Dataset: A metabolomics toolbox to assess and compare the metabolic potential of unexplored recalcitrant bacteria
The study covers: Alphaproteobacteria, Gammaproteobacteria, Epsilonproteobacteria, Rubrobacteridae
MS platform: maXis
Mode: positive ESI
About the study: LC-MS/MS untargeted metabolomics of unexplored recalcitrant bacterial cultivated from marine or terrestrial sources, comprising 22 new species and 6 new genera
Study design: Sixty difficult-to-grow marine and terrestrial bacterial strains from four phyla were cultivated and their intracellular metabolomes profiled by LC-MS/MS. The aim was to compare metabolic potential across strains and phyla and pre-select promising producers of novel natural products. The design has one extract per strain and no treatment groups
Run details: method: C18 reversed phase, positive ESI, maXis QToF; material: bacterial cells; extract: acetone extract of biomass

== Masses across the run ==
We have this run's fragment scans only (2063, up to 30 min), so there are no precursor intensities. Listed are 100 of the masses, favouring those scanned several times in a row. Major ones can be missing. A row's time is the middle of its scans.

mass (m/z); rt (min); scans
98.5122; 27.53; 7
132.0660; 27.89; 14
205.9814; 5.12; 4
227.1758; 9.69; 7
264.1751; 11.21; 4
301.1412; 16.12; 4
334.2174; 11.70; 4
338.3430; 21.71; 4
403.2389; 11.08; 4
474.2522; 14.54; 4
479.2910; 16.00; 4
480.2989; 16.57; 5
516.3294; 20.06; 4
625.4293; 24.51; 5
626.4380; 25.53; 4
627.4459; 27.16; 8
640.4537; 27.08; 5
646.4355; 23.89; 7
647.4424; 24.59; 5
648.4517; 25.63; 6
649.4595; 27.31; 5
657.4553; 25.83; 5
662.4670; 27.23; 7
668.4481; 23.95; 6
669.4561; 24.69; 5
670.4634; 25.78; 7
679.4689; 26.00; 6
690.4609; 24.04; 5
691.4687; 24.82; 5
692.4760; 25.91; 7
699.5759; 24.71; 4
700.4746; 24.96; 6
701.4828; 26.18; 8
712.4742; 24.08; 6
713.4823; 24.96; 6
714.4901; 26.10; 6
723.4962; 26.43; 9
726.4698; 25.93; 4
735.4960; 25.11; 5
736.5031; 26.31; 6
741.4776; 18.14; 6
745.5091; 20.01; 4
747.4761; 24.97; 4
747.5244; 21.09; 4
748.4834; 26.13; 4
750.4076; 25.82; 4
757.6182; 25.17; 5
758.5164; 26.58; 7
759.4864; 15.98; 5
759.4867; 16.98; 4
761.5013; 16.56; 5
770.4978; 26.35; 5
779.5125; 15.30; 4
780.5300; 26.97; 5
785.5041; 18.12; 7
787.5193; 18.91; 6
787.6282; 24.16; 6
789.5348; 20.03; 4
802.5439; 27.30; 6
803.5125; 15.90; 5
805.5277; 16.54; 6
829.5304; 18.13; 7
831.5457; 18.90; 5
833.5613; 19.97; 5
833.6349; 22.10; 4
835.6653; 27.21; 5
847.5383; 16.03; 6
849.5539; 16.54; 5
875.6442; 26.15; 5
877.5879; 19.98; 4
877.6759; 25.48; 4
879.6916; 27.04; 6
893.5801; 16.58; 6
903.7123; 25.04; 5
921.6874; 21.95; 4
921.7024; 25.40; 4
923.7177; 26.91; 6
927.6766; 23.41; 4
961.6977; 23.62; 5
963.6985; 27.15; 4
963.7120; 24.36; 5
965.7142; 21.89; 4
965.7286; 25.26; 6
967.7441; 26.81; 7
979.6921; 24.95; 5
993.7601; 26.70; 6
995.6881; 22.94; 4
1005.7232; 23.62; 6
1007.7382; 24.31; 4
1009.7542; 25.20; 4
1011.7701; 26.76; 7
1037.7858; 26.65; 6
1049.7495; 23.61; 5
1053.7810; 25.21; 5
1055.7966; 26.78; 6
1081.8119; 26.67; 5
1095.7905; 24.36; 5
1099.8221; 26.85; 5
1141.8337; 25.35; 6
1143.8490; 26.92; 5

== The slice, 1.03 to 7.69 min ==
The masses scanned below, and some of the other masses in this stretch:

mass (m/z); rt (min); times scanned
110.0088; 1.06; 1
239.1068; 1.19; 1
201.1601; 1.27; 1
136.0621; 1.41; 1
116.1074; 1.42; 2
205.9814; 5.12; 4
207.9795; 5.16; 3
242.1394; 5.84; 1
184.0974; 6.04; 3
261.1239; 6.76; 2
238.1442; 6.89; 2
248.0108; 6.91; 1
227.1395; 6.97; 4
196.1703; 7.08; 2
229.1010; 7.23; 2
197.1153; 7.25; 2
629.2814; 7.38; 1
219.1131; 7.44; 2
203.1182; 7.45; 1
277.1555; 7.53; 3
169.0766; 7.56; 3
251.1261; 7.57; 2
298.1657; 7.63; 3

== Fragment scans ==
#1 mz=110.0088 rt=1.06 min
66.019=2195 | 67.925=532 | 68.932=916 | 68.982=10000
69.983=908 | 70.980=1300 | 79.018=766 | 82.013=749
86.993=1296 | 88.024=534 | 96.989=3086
Probably not a sample metabolite as such: magnesium adduct ion, MgC3H4NO2+. Confidence 0.73.

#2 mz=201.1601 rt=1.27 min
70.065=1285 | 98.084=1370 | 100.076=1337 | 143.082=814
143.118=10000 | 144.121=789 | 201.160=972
Tentatively 4-[4-(2-hydroxyethyl)piperazin-1-yl]butan-2-one, CC(=O)CCN1CCN(CCO)CC1 (C10H20N2O2, [M+H]+). Confidence 0.64.
Chance of each structure for C10H20N2O2 [M+H]+:
  4-[4-(2-hydroxyethyl)piperazin-1-yl]butan-2-one, CC(=O)CCN1CCN(CCO)CC1: 0.64
  something else: 0.36
Annotated peaks:
  70.065 C4H8N+ (C6H13NO2 lost)
  100.076 C5H10NO+ (C5H11NO lost)
  143.082 C6H11N2O2+ (C4H10 lost)
  143.118 C7H15N2O+ (C3H6O lost)
  201.160 C10H21N2O2+ precursor

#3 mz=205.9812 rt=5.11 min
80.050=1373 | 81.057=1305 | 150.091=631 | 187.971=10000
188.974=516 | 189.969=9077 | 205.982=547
Tentative composition C6H9BrNO2+. Confidence 0.70.
Annotated peaks:
  80.050 C5H6N+ (CH3BrO2 lost)
  187.971 C6H7BrNO+ (H2O lost)
  205.982 C6H9BrNO2+ precursor

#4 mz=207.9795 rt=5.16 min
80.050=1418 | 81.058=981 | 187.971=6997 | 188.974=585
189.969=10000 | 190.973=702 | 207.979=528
Reads as inorganic or metal-containing ion. Confidence 0.80.

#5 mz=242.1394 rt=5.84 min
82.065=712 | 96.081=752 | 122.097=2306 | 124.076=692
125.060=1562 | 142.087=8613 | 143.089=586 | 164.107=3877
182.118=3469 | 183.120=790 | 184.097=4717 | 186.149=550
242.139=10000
The ion is C12H20NO4+. Confidence 0.98.
Annotated peaks:
  82.065 C5H8N+ (C7H12O4 lost)
  96.081 C6H10N+ (C6H10O4 lost)
  122.097 C8H12N+ (C4H8O4 lost)
  124.076 C7H10NO+ (C5H10O3 lost)
  125.060 C7H9O2+ (C5H11NO2 lost)
  142.087 C7H12NO2+ (C5H8O2 lost)
  164.107 C10H14NO+ (C2H6O3 lost)
  182.118 C10H16NO2+ (C2H4O2 lost)
  184.097 C9H14NO3+ (C3H6O lost)
  186.149 C10H20NO2+ (C2O2 lost)
  242.139 C12H20NO4+ precursor

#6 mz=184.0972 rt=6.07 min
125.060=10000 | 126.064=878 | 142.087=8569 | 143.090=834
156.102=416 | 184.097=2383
C9H14NO3+; most likely C9H13NO3 as [M+H]+. No structure assigned. Confidence 0.84.
Annotated peaks:
  125.060 C7H9O2+ (C2H5NO lost)
  142.087 C7H12NO2+ (C2H2O lost)
  156.102 C8H14NO2+ (CO lost)
  184.097 C9H14NO3+ precursor

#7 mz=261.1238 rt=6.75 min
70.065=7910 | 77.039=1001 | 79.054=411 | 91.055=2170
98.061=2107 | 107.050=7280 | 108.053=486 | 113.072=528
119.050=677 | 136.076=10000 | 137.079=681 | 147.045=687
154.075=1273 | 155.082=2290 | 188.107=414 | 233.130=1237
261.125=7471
[M+H]+ of cyclo(tyrosyl-prolyl) (C14H16N2O3); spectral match. O=C1C(Cc2ccc(O)cc2)N=C(O)C2CCCN12. Class: Organic acids and derivatives / Carboxylic acids and derivatives.
Annotated peaks:
  70.065 C4H8N+ pyrrolinium (proline/pyrrolidine immonium)
  98.061 C5H8NO+ (C9H9NO2 lost)
  107.050 C7H7O+ hydroxybenzyl
  113.072 C5H9N2O+ (C9H8O2 lost)
  119.050 C8H7O+ (C6H10N2O2 lost)
  136.076 C8H10NO+ tyrosine immonium
  147.045 C9H7O2+ (C5H10N2O lost)
  154.075 C7H10N2O2+•
  155.082 C7H11N2O2+ from *C1N=C(O)C2CCCN2C1=O
  188.107 C12H14NO+ (C2H3NO2 lost)
  233.130 C13H17N2O2+ (CO lost)
  261.125 C14H17N2O3+ precursor

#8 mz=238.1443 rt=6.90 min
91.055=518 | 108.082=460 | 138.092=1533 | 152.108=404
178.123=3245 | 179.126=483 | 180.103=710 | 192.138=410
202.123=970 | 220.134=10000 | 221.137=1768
C13H20NO3+; most likely C13H19NO3 as [M+H]+. No structure assigned. Confidence 0.91.
Annotated peaks:
  91.055 C7H7+ (C6H13NO3 lost)
  108.082 C7H10N+ (C6H10O3 lost)
  138.092 C8H12NO+ (C5H8O2 lost)
  152.108 C9H14NO+ (C4H6O2 lost)
  178.123 C11H16NO+ (C2H4O2 lost)
  180.103 C10H14NO2+ (C3H6O lost)
  192.138 C12H18NO+ (CH2O2 lost)
  202.123 C13H16NO+ (2 H2O lost)
  220.134 C13H18NO2+ (H2O lost)

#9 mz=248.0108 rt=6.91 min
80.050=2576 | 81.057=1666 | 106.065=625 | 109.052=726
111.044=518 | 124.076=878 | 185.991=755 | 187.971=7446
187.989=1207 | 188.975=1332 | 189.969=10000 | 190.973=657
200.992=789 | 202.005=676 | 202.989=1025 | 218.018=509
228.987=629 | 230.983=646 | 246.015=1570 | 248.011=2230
Neutral losses: CH3NO to 202.989, C2H4O2 to 187.989.

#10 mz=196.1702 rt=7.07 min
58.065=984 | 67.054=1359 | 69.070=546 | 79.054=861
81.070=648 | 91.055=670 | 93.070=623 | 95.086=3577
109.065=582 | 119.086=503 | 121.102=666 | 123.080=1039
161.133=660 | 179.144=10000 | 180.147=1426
The ion is C12H22NO+. Confidence 1.00.
Chance of each structure for C12H21NO [M+H]+:
  3-Amino-5,7-dimethyl-1-adamantanol, CC12CC3(C)CC(N)(C1)CC(O)(C2)C3: 0.20
  3-(1-aminoethyl)adamantan-1-ol, CC(N)C12CC3CC(CC(O)(C3)C1)C2: 0.17
  something else: 0.63
Annotated peaks:
  67.054 C5H7+ (C7H15NO lost)
  69.070 C5H9+ (C7H13NO lost)
  79.054 C6H7+ (C6H15NO lost)
  81.070 C6H9+ (C6H13NO lost)
  91.055 C7H7+
  93.070 C7H9+ (C5H13NO lost)
  95.086 C7H11+ (C5H11NO lost)
  109.065 C7H9O+ (C5H13N lost)
  119.086 C9H11+
  121.102 C9H13+ (C3H9NO lost)
  123.080 C8H11O+ (C4H11N lost)
  161.133 C12H17+ (H2O + NH3 lost)
  179.144 C12H19O+ (NH3 lost)

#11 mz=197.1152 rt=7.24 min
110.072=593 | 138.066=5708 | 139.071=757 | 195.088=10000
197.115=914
Fragments with one fitting formula: 138.066 C6H8N3O+, 110.072 C5H8N3+.

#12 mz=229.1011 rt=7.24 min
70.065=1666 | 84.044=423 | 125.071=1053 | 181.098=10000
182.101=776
The ion is C10H17N2O2S+. Confidence 1.00.
Annotated peaks:
  70.065 C4H8N+ (C6H9NO2S lost)
  84.044 C4H6NO+ (C6H11NOS lost)
  125.071 C6H9N2O+ (C4H8OS lost)
  181.098 C9H13N2O2+ (CH4S lost)

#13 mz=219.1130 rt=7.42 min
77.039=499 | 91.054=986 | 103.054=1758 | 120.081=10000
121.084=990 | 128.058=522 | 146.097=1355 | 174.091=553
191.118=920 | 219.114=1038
C12H15N2O2+; most likely C12H14N2O2 as [M+H]+. No structure assigned. Confidence 0.99. Likely class: Carboxylic acids and derivatives.
Chance of each structure for C12H14N2O2 [M+H]+:
  Cyclo(L-Phe-Ala), CC1NC(=O)C(Cc2ccccc2)NC1=O: 0.45
  something else: 0.55
Annotated peaks:
  77.039 C6H5+ (C6H10N2O2 lost)
  91.054 C7H7+ (C5H8N2O2 lost)
  103.054 C8H7+ (C4H8N2O2 lost)
  120.081 C8H10N+ (C4H5NO2 lost)
  146.097 C10H12N+ (C2H3NO2 lost)
  174.091 C11H12NO+ (CH3NO lost)
  191.118 C11H15N2O+ (CO lost)
  219.114 C12H15N2O2+ precursor

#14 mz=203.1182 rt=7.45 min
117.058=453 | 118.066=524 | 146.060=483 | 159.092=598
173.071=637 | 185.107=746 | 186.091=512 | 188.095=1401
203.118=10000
The ion is C12H15N2O+. Confidence 0.98.
Chance of each structure for C12H14N2O [M+H]+:
  6-methyl-3,4-dihydro-2H-pyrimido[1,2-b]isoindol-6-ol, CC1(O)c2ccccc2C2=NCCCN21: 0.24
  CC1=CC(=O)C(=Cc2[nH]c(C)cc2C)N1: 0.04
  something else: 0.72
Annotated peaks:
  117.058 C8H7N+•
  118.066 C8H8N+ (C4H7NO lost)
  146.060 C9H8NO+ (C3H7N lost)
  159.092 C10H11N2+ (C2H4O lost)
  173.071 C10H9N2O+ (C2H6 lost)
  185.107 C12H13N2+ (H2O lost)
  186.091 C12H12NO+ (NH3 lost)
  188.095 C11H12N2O+•
  203.118 C12H15N2O+ precursor

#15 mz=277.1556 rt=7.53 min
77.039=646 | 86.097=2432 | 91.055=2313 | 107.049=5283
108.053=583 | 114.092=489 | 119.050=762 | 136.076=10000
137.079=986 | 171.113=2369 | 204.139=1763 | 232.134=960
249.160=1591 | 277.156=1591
Cyclo(Tyr-Leu), C15H20N2O3, [M+H]+, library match (level 2). SMILES C1(CC(C)C)NC(=O)C(Cc2ccc(O)cc2)NC1=O Isomers are not excluded. Class: Carboxylic acids and derivatives.
Annotated peaks:
  86.097 C5H12N+ (C10H9NO3 lost)
  91.055 C7H7+ (C8H14N2O3 lost)
  107.049 C7H7O+ (C8H14N2O2 lost)
  114.092 C6H12NO+ (C9H9NO2 lost)
  119.050 C8H7O+ (C7H14N2O2 lost)
  136.076 C8H10NO+ (C7H11NO2 lost)
  171.113 C8H15N2O2+ (C7H6O lost)
  204.139 C13H18NO+ (C2H3NO2 lost)
  232.134 C14H18NO2+ (CH3NO lost)
  249.160 C14H21N2O2+ (CO lost)
  277.156 C15H21N2O3+ precursor

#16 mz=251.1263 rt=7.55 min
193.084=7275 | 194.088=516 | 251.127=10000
Tentative composition C12H20NaO4+. Confidence 0.64.
Annotated peaks:
  193.084 C9H14NaO3+ (C3H6O lost)
  251.127 C12H20NaO4+ precursor

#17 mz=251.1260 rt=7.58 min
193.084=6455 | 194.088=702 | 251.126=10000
C12H20NaO4+; most likely C12H20O4 as [M+Na]+. No structure assigned. Confidence 0.73.
Annotated peaks:
  193.084 C9H14NaO3+ (C3H6O lost)
  251.126 C12H20NaO4+ precursor

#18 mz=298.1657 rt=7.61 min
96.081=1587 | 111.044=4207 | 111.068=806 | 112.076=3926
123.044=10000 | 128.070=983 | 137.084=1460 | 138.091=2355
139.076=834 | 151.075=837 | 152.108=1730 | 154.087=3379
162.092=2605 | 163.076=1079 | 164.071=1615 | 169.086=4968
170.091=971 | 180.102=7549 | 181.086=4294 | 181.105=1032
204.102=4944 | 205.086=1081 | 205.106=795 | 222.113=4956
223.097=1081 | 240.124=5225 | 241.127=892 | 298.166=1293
The ion is C15H24NO5+. Confidence 0.96.
Annotated peaks:
  96.081 C6H10N+
  111.044 C6H7O2+ (C9H17NO3 lost)
  112.076 C6H10NO+ (C9H14O4 lost)
  123.044 C7H7O2+ (C8H17NO3 lost)
  128.070 C6H10NO2+ (C9H14O3 lost)
  137.084 C8H11NO+•
  138.091 C8H12NO+ (C7H12O4 lost)
  139.076 C8H11O2+ (C7H13NO3 lost)
  151.075 C9H11O2+ (C6H13NO3 lost)
  152.108 C9H14NO+ (C6H10O4 lost)
  154.087 C8H12NO2+ (C7H12O3 lost)
  162.092 C10H12NO+ (C5H12O4 lost)
  163.076 C10H11O2+ (C5H13NO3 lost)
  164.071 C9H10NO2+ (C6H14O3 lost)
  169.086 C9H13O3+ (C6H11NO2 lost)
  180.102 C10H14NO2+ (C5H10O3 lost)
  181.086 C10H13O3+ (C5H11NO2 lost)
  204.102 C12H14NO2+
  205.086 C12H13O3+
  222.113 C12H16NO3+ (C3H8O2 lost)
  223.097 C12H15O4+ (C3H9NO lost)
  240.124 C12H18NO4+ (C3H6O lost)
  298.166 C15H24NO5+ precursor

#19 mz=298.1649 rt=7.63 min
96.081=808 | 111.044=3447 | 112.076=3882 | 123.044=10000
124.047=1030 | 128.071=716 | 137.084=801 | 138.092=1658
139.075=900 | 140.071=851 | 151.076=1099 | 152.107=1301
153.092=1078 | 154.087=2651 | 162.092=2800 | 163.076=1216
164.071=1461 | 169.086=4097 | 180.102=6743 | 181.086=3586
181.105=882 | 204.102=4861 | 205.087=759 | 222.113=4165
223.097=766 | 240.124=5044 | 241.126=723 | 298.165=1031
The ion is C15H24NO5+. Confidence 0.96.
Annotated peaks:
  96.081 C6H10N+
  111.044 C6H7O2+ (C9H17NO3 lost)
  112.076 C6H10NO+ (C9H14O4 lost)
  123.044 C7H7O2+ (C8H17NO3 lost)
  128.071 C6H10NO2+ (C9H14O3 lost)
  138.092 C8H12NO+ (C7H12O4 lost)
  139.075 C8H11O2+ (C7H13NO3 lost)
  140.071 C7H10NO2+ (C8H14O3 lost)
  151.076 C9H11O2+ (C6H13NO3 lost)
  152.107 C9H14NO+ (C6H10O4 lost)
  153.092 C9H13O2+ (C6H11NO3 lost)
  154.087 C8H12NO2+ (C7H12O3 lost)
  162.092 C10H12NO+ (C5H12O4 lost)
  163.076 C10H11O2+ (C5H13NO3 lost)
  164.071 C9H10NO2+ (C6H14O3 lost)
  169.086 C9H13O3+ (C6H11NO2 lost)
  180.102 C10H14NO2+ (C5H10O3 lost)
  181.086 C10H13O3+ (C5H11NO2 lost)
  204.102 C12H14NO2+
  205.087 C12H13O3+
  222.113 C12H16NO3+ (C3H8O2 lost)
  223.097 C12H15O4+ (C3H9NO lost)
  240.124 C12H18NO4+ (C3H6O lost)
  298.165 C15H24NO5+ precursor

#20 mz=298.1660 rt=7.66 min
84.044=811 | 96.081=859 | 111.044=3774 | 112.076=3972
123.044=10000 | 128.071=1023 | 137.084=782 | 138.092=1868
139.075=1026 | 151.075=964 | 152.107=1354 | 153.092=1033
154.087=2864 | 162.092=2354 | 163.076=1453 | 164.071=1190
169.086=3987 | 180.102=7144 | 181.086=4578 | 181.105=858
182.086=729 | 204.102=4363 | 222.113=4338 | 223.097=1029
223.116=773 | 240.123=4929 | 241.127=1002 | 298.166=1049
The ion is C15H24NO5+. Confidence 0.96.
Annotated peaks:
  84.044 C4H6NO+
  96.081 C6H10N+
  111.044 C6H7O2+ (C9H17NO3 lost)
  112.076 C6H10NO+ (C9H14O4 lost)
  123.044 C7H7O2+ (C8H17NO3 lost)
  128.071 C6H10NO2+ (C9H14O3 lost)
  138.092 C8H12NO+ (C7H12O4 lost)
  139.075 C8H11O2+ (C7H13NO3 lost)
  151.075 C9H11O2+ (C6H13NO3 lost)
  152.107 C9H14NO+ (C6H10O4 lost)
  153.092 C9H13O2+ (C6H11NO3 lost)
  154.087 C8H12NO2+ (C7H12O3 lost)
  162.092 C10H12NO+ (C5H12O4 lost)
  163.076 C10H11O2+ (C5H13NO3 lost)
  164.071 C9H10NO2+ (C6H14O3 lost)
  169.086 C9H13O3+ (C6H11NO2 lost)
  180.102 C10H14NO2+ (C5H10O3 lost)
  181.086 C10H13O3+ (C5H11NO2 lost)
  204.102 C12H14NO2+
  222.113 C12H16NO3+ (C3H8O2 lost)
  223.097 C12H15O4+ (C3H9NO lost)
  240.123 C12H18NO4+ (C3H6O lost)
  298.166 C15H24NO5+ precursor

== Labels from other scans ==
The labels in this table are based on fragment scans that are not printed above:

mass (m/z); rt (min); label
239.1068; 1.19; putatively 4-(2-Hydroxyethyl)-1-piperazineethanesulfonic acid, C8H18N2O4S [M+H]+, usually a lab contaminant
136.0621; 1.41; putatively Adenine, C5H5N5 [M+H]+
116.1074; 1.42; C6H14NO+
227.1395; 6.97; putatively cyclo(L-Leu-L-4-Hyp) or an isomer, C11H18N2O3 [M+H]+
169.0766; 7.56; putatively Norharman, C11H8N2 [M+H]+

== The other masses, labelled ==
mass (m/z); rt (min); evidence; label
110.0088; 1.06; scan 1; probably a magnesium adduct ion
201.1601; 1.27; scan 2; tentatively 4-[4-(2-hydroxyethyl)piperazin-1-yl]butan-2-one, C10H20N2O2 [M+H]+
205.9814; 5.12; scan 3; tentatively C6H9BrNO2+
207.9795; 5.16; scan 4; probably an inorganic or metal-containing ion
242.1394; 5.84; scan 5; C12H20NO4+
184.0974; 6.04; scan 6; probably C9H13NO3 [M+H]+
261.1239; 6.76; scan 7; putatively cyclo(tyrosyl-prolyl), C14H16N2O3 [M+H]+
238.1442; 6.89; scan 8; probably C13H19NO3 [M+H]+
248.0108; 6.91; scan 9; unlabelled
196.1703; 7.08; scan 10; C12H22NO+
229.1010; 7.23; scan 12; C10H17N2O2S+
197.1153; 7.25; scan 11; unlabelled
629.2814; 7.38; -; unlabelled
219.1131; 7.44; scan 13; probably C12H14N2O2 [M+H]+
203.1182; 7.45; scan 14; C12H15N2O+
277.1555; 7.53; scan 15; putatively Cyclo(Tyr-Leu) or an isomer, C15H20N2O3 [M+H]+
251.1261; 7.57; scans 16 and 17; probably C12H20O4 [M+Na]+
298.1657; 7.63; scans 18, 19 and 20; C15H24NO5+